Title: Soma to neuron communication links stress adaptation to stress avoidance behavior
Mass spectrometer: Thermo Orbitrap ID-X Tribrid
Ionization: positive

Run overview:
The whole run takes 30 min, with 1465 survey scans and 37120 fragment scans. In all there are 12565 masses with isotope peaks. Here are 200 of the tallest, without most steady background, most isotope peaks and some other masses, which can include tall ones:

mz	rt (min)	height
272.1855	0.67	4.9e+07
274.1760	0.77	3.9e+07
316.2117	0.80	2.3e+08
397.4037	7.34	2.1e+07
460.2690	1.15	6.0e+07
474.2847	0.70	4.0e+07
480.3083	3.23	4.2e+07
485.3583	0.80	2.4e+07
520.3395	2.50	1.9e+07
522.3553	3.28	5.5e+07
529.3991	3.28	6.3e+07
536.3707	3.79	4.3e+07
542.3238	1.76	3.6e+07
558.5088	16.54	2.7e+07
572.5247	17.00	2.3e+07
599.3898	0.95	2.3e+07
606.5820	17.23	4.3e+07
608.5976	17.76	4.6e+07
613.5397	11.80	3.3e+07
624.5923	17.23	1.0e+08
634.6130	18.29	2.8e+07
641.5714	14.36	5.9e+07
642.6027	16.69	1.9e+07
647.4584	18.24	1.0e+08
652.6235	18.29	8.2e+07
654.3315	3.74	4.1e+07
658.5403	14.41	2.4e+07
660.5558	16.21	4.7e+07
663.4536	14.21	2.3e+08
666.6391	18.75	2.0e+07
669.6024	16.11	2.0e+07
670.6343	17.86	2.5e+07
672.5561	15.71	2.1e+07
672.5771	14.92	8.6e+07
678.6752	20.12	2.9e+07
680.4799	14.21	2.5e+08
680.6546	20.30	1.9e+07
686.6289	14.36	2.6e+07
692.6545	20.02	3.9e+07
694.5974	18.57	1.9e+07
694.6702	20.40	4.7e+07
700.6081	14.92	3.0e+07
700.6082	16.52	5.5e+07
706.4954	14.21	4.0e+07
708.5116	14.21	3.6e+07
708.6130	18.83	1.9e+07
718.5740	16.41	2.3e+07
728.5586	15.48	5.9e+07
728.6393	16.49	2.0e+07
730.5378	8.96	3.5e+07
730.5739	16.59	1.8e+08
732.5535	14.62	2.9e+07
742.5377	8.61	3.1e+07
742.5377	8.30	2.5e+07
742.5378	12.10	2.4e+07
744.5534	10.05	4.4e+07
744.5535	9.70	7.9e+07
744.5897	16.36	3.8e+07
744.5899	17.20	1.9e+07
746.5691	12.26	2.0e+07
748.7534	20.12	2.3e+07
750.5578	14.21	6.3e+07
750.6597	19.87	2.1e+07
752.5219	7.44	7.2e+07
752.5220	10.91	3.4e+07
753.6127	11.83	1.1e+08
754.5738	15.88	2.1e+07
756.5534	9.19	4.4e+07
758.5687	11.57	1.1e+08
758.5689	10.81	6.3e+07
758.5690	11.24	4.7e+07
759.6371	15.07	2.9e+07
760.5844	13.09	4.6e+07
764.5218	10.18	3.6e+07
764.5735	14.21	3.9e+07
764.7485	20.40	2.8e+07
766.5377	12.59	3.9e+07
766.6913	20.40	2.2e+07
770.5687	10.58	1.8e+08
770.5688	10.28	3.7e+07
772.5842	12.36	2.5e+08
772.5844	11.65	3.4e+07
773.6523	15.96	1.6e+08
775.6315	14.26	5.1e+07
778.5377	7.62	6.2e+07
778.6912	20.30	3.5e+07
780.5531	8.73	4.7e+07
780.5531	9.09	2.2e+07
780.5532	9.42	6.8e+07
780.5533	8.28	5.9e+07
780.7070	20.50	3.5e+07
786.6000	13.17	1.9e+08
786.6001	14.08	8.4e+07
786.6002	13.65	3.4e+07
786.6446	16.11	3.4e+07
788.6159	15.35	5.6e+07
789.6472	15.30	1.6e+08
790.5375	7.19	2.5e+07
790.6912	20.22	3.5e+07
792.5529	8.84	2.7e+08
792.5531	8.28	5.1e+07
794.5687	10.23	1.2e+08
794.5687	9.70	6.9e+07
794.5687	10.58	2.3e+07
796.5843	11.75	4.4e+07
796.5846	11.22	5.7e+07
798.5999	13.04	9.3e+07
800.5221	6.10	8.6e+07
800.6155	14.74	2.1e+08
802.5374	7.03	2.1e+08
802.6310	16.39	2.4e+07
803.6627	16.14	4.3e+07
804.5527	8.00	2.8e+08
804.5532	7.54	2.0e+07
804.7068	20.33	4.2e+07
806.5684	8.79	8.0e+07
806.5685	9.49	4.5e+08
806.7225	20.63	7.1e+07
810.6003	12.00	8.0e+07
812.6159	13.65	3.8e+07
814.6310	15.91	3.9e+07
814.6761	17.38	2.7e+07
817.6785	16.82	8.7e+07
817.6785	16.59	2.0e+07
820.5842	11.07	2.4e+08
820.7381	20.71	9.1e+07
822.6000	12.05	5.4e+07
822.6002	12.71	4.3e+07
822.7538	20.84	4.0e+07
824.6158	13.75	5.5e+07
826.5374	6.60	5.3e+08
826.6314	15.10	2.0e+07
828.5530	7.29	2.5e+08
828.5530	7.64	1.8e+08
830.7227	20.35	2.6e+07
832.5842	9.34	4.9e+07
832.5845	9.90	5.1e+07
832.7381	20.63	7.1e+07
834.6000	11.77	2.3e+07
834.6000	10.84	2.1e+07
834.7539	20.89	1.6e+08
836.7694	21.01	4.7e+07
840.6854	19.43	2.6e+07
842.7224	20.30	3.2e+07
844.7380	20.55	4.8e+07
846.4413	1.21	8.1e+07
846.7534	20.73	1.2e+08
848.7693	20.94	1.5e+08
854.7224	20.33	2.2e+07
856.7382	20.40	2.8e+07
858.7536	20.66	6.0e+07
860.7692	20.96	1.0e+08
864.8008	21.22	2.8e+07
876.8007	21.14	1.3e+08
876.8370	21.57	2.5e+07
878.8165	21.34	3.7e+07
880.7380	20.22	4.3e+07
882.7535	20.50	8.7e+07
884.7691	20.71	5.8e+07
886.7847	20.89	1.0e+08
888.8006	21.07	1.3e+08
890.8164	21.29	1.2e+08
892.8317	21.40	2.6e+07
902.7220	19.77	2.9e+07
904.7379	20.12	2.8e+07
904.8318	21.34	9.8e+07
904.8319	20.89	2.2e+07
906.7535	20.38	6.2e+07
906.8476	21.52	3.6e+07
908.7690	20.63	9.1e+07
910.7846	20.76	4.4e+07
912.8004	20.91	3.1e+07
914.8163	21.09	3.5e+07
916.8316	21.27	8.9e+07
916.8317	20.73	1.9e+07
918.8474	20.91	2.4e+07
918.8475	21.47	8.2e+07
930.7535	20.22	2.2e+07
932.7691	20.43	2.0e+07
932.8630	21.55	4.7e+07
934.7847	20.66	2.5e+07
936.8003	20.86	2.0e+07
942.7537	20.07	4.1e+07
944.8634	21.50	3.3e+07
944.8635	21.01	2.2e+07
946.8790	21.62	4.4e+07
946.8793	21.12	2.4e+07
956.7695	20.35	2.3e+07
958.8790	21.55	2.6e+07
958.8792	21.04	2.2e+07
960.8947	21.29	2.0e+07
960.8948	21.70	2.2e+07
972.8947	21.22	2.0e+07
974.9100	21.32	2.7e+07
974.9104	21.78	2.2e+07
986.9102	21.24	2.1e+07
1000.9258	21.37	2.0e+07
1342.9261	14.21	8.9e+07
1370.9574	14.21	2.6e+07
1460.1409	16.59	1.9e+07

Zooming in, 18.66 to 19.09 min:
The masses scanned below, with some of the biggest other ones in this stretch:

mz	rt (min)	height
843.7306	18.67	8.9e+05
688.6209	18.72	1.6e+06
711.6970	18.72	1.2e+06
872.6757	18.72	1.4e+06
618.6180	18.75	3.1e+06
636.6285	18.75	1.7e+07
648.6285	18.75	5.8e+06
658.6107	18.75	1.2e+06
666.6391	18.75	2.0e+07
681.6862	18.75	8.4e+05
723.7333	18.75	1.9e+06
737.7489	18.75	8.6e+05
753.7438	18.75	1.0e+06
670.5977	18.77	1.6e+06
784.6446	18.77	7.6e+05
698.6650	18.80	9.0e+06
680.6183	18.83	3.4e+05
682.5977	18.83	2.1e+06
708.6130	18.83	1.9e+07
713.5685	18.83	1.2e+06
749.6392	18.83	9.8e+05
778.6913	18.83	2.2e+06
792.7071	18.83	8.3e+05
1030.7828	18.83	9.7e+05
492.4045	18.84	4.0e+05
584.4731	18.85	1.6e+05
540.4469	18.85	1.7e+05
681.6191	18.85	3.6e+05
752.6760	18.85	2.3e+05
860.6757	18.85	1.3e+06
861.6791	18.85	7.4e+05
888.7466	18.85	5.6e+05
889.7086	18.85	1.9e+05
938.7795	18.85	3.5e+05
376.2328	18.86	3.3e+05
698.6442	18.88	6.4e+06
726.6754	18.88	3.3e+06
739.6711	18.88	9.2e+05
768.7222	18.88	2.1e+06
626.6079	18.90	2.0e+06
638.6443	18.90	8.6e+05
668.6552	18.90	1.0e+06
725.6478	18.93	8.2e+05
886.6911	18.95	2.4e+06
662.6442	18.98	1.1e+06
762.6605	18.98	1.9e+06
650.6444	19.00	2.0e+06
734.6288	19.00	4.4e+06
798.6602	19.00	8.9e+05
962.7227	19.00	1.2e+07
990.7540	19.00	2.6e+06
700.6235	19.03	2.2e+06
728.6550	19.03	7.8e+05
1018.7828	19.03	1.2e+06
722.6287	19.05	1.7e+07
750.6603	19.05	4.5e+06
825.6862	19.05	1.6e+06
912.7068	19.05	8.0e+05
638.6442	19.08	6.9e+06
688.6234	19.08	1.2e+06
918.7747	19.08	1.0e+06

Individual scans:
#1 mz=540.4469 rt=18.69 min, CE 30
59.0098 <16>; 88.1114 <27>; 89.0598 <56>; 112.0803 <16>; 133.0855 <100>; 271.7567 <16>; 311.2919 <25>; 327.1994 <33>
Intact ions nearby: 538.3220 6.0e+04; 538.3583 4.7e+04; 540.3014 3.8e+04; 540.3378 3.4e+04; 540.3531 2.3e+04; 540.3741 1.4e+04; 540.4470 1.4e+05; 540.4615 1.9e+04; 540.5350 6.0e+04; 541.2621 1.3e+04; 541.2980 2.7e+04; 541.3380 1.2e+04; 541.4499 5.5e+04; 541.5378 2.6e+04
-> Tentative composition C28H62NO8+. The spectrum may be mixed.

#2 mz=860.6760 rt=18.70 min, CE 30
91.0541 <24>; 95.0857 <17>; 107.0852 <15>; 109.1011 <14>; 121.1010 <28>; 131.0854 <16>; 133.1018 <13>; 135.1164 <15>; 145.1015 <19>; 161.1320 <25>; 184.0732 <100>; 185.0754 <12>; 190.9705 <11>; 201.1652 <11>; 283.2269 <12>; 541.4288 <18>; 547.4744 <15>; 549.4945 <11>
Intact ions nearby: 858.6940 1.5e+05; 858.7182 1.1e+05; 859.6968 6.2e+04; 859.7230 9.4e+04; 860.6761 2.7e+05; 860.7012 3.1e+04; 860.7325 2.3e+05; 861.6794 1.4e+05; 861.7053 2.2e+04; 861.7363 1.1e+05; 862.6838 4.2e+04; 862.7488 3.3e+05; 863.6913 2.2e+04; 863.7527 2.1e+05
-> Low-mass fragments fit 161.1320 C12H17+, 135.1164 C10H15+, 131.0854 C10H11+, 121.1010 C9H13+, 109.1011 C8H13+, 107.0852 C8H11+, 95.0857 C7H11+, 91.0541 C7H7+.

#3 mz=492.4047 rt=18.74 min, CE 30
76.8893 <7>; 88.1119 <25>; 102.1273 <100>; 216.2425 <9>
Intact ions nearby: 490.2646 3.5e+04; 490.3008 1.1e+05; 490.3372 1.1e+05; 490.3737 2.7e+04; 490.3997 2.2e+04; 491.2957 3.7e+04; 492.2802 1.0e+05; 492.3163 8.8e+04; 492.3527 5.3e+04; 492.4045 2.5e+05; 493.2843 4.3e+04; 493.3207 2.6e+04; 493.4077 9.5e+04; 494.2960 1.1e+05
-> Tentative composition C30H54NO4+. This scan alone may not settle the call.
Annotated peaks:
- 88.1119 C5H14N+
- 102.1273 C6H16N+

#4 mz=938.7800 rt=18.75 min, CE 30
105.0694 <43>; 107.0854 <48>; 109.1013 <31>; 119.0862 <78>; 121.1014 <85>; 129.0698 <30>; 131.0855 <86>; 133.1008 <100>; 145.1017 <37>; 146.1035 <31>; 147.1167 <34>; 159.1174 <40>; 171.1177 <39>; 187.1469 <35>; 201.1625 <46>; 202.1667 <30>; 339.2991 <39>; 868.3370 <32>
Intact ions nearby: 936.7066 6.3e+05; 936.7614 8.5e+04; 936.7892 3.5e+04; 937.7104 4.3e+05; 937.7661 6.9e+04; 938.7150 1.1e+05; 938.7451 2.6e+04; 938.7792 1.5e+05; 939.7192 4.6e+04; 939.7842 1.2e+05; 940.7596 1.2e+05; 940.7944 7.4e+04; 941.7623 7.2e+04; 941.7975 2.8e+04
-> Tentative composition C59H104NO7+.
Annotated peaks:
- 105.0694 C8H9+
- 107.0854 C8H11+
- 109.1013 C8H13+
- 119.0862 C9H11+
- 121.1014 C9H13+
- 129.0698 C10H9+
- 131.0855 C10H11+
- 133.1008 C10H13+
- 145.1017 C11H13+
- 147.1167 C11H15+
- 159.1174 C12H15+
- 187.1469 C14H19+
- 201.1625 C15H21+
Ranked candidates for C59H100O7 [M+NH4]+:
- CCCCCCCC=CCC=CCC=CCCCCCCCCCCC(=O)OCC1OC(OC2CCC3(C)C(=CCC4C3CCC3(C)C(C(C)CCCC(C)C)CCC43)C2)C(O)C(O)C1O 0.12
- not listed 0.88

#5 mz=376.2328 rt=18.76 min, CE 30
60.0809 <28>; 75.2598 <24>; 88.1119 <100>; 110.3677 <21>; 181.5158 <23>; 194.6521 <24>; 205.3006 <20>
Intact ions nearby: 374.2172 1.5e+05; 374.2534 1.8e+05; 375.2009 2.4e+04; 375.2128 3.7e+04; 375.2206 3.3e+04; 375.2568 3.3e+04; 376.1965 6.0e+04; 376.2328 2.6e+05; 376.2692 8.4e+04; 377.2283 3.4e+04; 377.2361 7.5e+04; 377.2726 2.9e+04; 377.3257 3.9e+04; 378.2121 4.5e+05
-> Tentative composition C18H34NO7+. This scan alone may not settle the call.
Annotated peaks:
- 60.0809 C3H10N+
- 88.1119 C5H14N+

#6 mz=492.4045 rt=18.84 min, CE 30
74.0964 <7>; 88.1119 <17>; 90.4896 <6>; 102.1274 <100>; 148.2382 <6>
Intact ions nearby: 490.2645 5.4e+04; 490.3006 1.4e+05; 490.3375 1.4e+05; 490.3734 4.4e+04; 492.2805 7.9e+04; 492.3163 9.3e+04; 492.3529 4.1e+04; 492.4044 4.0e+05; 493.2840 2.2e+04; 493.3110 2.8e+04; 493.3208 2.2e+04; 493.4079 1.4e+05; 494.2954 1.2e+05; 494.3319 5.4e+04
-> Tentative composition C30H54NO4+.

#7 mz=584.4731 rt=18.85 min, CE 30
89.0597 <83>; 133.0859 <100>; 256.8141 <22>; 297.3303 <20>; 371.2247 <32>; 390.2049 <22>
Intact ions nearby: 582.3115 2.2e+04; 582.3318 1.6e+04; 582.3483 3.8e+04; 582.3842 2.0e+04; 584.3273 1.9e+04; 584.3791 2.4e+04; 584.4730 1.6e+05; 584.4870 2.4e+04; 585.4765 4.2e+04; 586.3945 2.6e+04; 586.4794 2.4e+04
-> Tentative composition C30H66NO9+. This scan alone may not settle the call.
Annotated peaks:
- 89.0597 C4H9O2+
- 133.0859 C6H13O3+
Ranked candidates for C30H62O9 [M+NH4]+:
- CCCCCCCCCCCCCCOCCOCCOCCOCCOCCOCCOCCOCCO 0.19
- CCCCCCCCOCCOCCOCCOCCOCCOCCOCCOCCOCCCCCC 0.03
- CCCCCCCOCCOCCOCCOCCOCCOCCOCCOCCOCCCCCCC 0.03
- not listed 0.75

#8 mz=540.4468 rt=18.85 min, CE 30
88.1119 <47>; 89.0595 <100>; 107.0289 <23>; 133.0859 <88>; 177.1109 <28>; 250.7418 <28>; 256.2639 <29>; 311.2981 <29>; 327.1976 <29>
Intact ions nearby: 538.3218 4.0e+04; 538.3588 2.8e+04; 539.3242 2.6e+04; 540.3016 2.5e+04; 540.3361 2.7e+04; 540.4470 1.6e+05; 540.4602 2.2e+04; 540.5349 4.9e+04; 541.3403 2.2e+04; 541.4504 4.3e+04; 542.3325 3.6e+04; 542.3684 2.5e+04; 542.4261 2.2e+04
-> Tentative composition C28H62NO8+.
Annotated peaks:
- 256.2639 C16H34NO+

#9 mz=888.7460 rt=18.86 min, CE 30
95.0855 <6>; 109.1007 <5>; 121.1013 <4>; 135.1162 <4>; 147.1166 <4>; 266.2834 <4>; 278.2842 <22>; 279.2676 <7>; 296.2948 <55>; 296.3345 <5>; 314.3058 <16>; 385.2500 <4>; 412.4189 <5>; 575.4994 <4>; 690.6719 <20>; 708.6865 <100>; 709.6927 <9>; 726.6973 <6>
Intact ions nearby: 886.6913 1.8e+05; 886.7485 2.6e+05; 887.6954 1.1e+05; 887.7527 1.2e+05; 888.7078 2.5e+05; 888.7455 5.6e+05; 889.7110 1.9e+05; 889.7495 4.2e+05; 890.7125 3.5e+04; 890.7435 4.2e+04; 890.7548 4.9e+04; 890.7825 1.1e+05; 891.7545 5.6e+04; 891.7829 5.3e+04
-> C51H102NO10+; most likely C51H101NO10 as [M+H]+. No structure assigned.
Annotated peaks:
- 95.0855 C7H11+
- 109.1007 C8H13+
- 121.1013 C9H13+
- 135.1162 C10H15+
- 147.1166 C11H15+
- 278.2842 C19H36N+
- 279.2676 C19H35O+
- 296.2948 C19H38NO+
- 708.6865 C45H90NO4+ (loss of C6H12O6)
- 726.6973 C45H92NO5+ (loss of C6H10O5)

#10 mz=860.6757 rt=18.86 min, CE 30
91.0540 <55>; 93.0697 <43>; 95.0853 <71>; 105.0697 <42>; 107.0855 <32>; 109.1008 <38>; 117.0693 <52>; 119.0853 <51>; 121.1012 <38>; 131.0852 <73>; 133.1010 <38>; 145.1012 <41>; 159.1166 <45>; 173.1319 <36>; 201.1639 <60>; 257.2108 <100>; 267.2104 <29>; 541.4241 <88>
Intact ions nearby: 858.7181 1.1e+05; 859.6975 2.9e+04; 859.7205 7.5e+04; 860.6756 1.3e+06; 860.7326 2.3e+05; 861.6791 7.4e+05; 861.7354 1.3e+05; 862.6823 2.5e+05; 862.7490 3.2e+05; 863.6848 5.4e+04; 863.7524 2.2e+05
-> triacylglycerol; TG 52:10; C55H86O6; [M+NH4]+. Sum composition; the individual chains are not resolved.
Annotated peaks:
- 91.0540 C7H7+
- 93.0697 C7H9+
- 95.0853 C7H11+
- 105.0697 C8H9+
- 107.0855 C8H11+
- 109.1008 C8H13+
- 117.0693 C9H9+
- 119.0853 C9H11+
- 121.1012 C9H13+
- 131.0852 C10H11+
- 133.1010 C10H13+
- 145.1012 C11H13+
- 159.1166 C12H15+
- 173.1319 C13H17+
- 201.1639 C15H21+
- 257.2108 C15H29O3+
- 267.2104 C20H27+
- 541.4241 C35H57O4+

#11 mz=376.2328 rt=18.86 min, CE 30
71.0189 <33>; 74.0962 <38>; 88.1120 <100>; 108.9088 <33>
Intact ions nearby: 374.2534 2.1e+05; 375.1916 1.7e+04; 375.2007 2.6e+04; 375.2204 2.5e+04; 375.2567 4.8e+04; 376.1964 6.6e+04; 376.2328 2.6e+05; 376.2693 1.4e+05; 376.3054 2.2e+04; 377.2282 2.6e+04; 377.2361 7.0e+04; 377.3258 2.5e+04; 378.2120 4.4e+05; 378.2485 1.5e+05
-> Tentative composition C18H34NO7+. Another ion of the same compound would help confirm this.
Annotated peaks:
- 74.0962 C4H12N+
- 88.1120 C5H14N+

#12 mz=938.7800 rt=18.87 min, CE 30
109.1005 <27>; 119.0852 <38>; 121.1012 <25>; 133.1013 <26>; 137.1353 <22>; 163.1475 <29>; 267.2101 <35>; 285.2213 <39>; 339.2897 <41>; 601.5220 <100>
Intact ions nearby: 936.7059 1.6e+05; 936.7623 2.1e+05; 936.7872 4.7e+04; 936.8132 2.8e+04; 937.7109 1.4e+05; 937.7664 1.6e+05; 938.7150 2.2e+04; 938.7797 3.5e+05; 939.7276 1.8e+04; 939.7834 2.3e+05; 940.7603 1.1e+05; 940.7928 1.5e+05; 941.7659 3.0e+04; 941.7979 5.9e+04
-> Low-mass fragments fit 163.1475 C12H19+, 133.1013 C10H13+, 121.1012 C9H13+, 119.0852 C9H11+, 109.1005 C8H13+.

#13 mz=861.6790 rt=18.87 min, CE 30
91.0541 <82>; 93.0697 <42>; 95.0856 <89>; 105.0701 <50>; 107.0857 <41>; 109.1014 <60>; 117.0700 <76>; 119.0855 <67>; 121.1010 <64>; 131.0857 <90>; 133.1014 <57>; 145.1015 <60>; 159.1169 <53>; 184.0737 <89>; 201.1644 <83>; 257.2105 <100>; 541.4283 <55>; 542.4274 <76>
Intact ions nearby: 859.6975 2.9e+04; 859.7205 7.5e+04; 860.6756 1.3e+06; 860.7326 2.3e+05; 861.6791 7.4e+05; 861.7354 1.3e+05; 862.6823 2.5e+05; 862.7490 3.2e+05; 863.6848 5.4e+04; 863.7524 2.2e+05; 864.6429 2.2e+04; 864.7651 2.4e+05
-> Low-mass fragments fit 159.1169 C12H15+, 121.1010 C9H13+, 119.0855 C9H11+, 117.0700 C9H9+, 109.1014 C8H13+, 107.0857 C8H11+, 95.0856 C7H11+, 93.0697 C7H9+, 91.0541 C7H7+.

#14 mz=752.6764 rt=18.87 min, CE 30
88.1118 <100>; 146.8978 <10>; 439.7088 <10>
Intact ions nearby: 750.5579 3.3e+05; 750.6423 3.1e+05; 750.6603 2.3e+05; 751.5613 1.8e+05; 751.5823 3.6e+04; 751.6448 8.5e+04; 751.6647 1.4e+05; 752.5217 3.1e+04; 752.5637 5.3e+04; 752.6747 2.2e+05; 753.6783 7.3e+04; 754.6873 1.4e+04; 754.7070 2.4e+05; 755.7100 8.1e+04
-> Tentative composition C46H90NO6+.

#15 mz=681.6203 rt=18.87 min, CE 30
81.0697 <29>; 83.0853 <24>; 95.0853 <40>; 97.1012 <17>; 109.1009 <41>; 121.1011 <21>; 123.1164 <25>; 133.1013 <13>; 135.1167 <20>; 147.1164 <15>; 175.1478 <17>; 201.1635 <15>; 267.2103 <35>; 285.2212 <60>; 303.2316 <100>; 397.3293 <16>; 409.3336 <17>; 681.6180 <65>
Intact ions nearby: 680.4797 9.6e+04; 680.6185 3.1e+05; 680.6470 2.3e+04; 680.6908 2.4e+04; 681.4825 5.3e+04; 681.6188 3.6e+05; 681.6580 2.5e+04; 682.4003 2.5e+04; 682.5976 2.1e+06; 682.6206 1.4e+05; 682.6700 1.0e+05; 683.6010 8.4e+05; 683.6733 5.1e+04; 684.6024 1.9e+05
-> Tentative composition C42H82NO5+.

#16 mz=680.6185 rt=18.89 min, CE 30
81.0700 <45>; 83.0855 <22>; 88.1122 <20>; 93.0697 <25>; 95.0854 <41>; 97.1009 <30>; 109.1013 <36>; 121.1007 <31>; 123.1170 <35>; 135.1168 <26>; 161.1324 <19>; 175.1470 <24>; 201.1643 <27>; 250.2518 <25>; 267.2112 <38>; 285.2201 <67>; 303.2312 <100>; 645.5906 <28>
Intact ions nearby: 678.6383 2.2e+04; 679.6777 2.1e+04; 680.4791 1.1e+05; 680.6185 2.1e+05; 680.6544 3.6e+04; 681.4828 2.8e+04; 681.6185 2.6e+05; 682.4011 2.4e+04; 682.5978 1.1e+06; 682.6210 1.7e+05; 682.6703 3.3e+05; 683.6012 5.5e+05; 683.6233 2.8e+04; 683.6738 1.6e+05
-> Low-mass fragments fit 161.1324 C12H17+, 135.1168 C10H15+, 121.1007 C9H13+, 109.1013 C8H13+, 97.1009 C7H13+, 95.0854 C7H11+, 93.0697 C7H9+, 88.1122 C5H14N+, 83.0855 C6H11+, 81.0700 C6H9+.

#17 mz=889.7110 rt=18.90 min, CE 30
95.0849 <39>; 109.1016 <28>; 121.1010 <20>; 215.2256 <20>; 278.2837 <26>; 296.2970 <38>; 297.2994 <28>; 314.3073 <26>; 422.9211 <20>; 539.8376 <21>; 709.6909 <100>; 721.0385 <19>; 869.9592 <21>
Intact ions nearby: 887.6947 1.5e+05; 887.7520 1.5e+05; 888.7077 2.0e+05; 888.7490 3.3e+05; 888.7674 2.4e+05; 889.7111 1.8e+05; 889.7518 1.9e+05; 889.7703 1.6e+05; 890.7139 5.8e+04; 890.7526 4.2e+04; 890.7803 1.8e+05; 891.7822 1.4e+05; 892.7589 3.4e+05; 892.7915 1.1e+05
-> Tentative composition C57H94NO6+. The selected precursor is its M+1 isotope peak. The spectrum may be mixed.

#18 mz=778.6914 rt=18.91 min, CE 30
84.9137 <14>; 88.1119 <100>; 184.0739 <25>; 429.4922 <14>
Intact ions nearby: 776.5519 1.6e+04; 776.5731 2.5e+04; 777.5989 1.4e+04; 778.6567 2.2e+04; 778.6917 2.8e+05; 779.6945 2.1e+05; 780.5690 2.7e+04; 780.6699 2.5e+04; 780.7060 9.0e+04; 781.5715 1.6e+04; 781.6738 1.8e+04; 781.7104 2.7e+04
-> Tentative composition C48H92NO6+.
Annotated peaks:
- 88.1119 C5H14N+

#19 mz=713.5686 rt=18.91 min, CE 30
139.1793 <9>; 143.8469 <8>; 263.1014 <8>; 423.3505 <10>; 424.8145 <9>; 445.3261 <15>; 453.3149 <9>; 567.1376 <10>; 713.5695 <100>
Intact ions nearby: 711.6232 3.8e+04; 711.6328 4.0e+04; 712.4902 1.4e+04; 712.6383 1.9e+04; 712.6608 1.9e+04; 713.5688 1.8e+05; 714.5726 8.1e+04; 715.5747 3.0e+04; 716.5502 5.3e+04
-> Ion formula C43H78NaO6+; adduct and structure open. This scan alone may not settle the call.

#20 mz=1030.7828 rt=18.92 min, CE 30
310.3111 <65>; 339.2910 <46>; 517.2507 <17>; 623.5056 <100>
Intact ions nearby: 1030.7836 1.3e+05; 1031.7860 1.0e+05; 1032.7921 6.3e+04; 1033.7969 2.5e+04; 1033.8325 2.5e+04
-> Ion formula C61H109NO9P+; adduct and structure open.

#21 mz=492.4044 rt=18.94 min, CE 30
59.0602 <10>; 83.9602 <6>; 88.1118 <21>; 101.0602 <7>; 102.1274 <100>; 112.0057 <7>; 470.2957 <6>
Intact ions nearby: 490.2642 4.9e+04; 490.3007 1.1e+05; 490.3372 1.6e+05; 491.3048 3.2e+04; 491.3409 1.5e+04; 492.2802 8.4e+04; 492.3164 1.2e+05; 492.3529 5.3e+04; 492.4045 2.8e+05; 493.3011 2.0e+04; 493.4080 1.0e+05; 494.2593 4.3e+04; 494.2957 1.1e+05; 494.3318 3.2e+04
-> Tentative composition C30H54NO4+.
Annotated peaks:
- 88.1118 C5H14N+
- 101.0602 C5H9O2+
- 102.1274 C6H16N+

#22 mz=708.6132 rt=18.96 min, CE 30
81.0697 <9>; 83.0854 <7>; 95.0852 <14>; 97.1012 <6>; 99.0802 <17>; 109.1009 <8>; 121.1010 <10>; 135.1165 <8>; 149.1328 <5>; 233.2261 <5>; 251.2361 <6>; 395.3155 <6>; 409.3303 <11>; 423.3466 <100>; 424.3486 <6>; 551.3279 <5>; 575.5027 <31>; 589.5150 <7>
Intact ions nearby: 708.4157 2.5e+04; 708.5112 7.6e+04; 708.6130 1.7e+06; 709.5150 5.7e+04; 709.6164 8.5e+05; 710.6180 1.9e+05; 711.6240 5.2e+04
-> Level 3: TG 40:2 | C43H78O6 | [M+NH4]+.
Annotated peaks:
- 81.0697 C6H9+
- 83.0854 C6H11+
- 95.0852 C7H11+
- 97.1012 C7H13+
- 99.0802 C6H11O+
- 109.1009 C8H13+
- 121.1010 C9H13+
- 135.1165 C10H15+
- 149.1328 C11H17+
- 233.2261 C17H29+
- 251.2361 C17H31O+
- 395.3155 C24H43O4+
- 409.3303 C25H45O4+
- 423.3466 C26H47O4+
- 575.5027 C37H67O4+ (loss of C6H15NO2)

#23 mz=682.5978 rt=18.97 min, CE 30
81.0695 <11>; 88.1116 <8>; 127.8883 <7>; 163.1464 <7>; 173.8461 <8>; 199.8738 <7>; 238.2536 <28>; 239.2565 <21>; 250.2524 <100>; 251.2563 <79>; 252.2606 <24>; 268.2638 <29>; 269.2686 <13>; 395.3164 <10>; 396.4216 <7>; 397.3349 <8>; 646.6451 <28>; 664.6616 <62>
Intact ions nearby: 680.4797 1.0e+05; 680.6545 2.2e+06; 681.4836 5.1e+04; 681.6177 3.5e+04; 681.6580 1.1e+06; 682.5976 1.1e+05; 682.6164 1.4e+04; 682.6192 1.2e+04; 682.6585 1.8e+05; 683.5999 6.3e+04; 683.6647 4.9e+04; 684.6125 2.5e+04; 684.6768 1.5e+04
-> Ion formula C41H80NO6+; adduct and structure open. This scan alone may not settle the call. Some main peaks are unassigned, so the spectrum may be mixed. The spectrum may be mixed.

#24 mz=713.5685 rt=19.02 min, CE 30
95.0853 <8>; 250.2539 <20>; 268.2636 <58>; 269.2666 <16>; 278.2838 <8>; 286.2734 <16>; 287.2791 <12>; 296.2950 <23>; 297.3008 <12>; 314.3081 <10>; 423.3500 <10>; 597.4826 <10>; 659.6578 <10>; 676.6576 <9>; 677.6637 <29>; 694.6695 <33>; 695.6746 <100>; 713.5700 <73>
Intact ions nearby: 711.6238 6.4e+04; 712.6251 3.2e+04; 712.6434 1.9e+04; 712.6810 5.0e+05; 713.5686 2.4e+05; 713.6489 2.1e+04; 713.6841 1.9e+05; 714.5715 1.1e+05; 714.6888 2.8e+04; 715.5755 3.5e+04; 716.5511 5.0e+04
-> Appears at about the same time as scan 22, and the two masses fit one molecule, C43H78O6, as [M+NH4]+ there and [M+Na]+ here. That would make the ion C43H78NaO6+.

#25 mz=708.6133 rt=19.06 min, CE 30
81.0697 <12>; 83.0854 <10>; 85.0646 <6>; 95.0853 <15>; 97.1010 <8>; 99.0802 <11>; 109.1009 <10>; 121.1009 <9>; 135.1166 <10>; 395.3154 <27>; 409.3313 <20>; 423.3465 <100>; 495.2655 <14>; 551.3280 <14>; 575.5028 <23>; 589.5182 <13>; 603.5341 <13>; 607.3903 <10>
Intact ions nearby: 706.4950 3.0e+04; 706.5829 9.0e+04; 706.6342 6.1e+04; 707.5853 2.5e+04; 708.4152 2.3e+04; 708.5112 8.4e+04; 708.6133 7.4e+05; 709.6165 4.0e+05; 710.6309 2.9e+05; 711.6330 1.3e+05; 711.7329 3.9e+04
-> triacylglycerol; TG 40:2; C43H78O6; [M+NH4]+. Sum composition; the individual chains are not resolved.
Annotated peaks:
- 81.0697 C6H9+
- 83.0854 C6H11+
- 85.0646 C5H9O+
- 95.0853 C7H11+
- 97.1010 C7H13+
- 99.0802 C6H11O+
- 109.1009 C8H13+
- 121.1009 C9H13+
- 135.1166 C10H15+
- 395.3154 C24H43O4+
- 409.3313 C25H45O4+
- 423.3465 C26H47O4+
- 575.5028 C37H67O4+ (loss of C6H15NO2)
- 589.5182 C38H69O4+ (loss of C5H13NO2)
- 603.5341 C39H71O4+ (loss of C4H11NO2)

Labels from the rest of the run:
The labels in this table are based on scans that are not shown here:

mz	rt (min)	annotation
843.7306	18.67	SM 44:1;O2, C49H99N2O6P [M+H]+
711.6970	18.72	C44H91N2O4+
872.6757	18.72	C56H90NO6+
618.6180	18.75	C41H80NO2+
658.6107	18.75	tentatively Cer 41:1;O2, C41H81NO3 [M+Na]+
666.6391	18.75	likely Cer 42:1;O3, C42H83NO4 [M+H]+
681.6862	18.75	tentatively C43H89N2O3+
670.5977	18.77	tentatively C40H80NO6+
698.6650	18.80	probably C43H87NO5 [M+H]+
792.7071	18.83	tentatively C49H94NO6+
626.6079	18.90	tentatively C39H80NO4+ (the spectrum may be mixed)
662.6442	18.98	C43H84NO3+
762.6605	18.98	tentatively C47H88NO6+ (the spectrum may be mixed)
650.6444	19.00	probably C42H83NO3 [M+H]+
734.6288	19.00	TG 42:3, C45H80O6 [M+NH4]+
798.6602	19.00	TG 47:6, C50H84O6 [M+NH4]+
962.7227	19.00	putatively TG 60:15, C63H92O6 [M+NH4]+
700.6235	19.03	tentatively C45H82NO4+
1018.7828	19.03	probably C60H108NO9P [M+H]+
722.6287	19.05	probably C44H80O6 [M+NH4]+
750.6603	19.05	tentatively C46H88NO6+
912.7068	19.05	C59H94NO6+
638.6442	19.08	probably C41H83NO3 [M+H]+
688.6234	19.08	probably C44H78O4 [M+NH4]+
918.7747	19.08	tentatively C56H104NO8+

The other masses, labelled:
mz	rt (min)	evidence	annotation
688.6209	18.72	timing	probably [M+Na]+ of the molecule that gives 666.6391 (likely Cer 42:1;O3)
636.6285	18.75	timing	probably [M+H]+ of the molecule that gives 658.6107 (tentatively Cer 41:1;O2)
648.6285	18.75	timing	probably [M+H-H2O]+ of the molecule that gives 666.6391 (likely Cer 42:1;O3)
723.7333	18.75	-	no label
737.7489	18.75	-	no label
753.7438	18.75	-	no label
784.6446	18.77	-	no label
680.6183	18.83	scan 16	no label
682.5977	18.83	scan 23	probably C41H80NO6+ (the spectrum may be mixed)
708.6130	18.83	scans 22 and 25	TG 40:2, C43H78O6 [M+NH4]+
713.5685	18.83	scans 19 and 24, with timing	probably [M+Na]+ of the molecule that gives 708.6130 (TG 40:2)
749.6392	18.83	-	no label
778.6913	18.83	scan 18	tentatively C48H92NO6+
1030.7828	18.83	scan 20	probably C61H109NO9P+
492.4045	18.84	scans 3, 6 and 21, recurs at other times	tentatively C30H54NO4+ (perhaps background, or a peak's tail)
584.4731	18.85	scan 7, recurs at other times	tentatively C30H66NO9+ (perhaps background, or a peak's tail)
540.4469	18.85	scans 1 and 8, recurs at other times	tentatively C28H62NO8+ (the spectrum may be mixed) (perhaps background, or a peak's tail)
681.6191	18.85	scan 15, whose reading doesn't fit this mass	no label
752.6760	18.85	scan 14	tentatively C46H90NO6+
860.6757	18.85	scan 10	TG 52:10, C55H86O6 [M+NH4]+
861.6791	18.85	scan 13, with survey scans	probably an isotope peak of 860.6757
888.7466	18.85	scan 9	probably C51H101NO10 [M+H]+
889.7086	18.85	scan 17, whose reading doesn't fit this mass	no label
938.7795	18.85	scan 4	tentatively C59H104NO7+
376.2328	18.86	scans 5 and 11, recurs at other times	tentatively C18H34NO7+ (perhaps background, or a peak's tail)
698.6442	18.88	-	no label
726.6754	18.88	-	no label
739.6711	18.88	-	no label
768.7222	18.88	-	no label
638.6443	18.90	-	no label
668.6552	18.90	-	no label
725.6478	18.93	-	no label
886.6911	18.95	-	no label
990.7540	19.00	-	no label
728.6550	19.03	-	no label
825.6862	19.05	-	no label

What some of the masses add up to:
- At 18.75 min, 3 masses probably come from one molecule, likely Cer 42:1;O3 (C42H83NO4): 666.6391 [M+H]+, 688.6209 [M+Na]+ and 648.6285 [M+H-H2O]+.
- At 18.75 min, 2 masses probably come from one molecule, tentatively Cer 41:1;O2 (C41H81NO3): 658.6107 [M+Na]+ and 636.6285 [M+H]+.
- At 18.83 min, 2 masses probably come from one molecule, TG 40:2 (C43H78O6): 708.6130 [M+NH4]+ and 713.5685 [M+Na]+.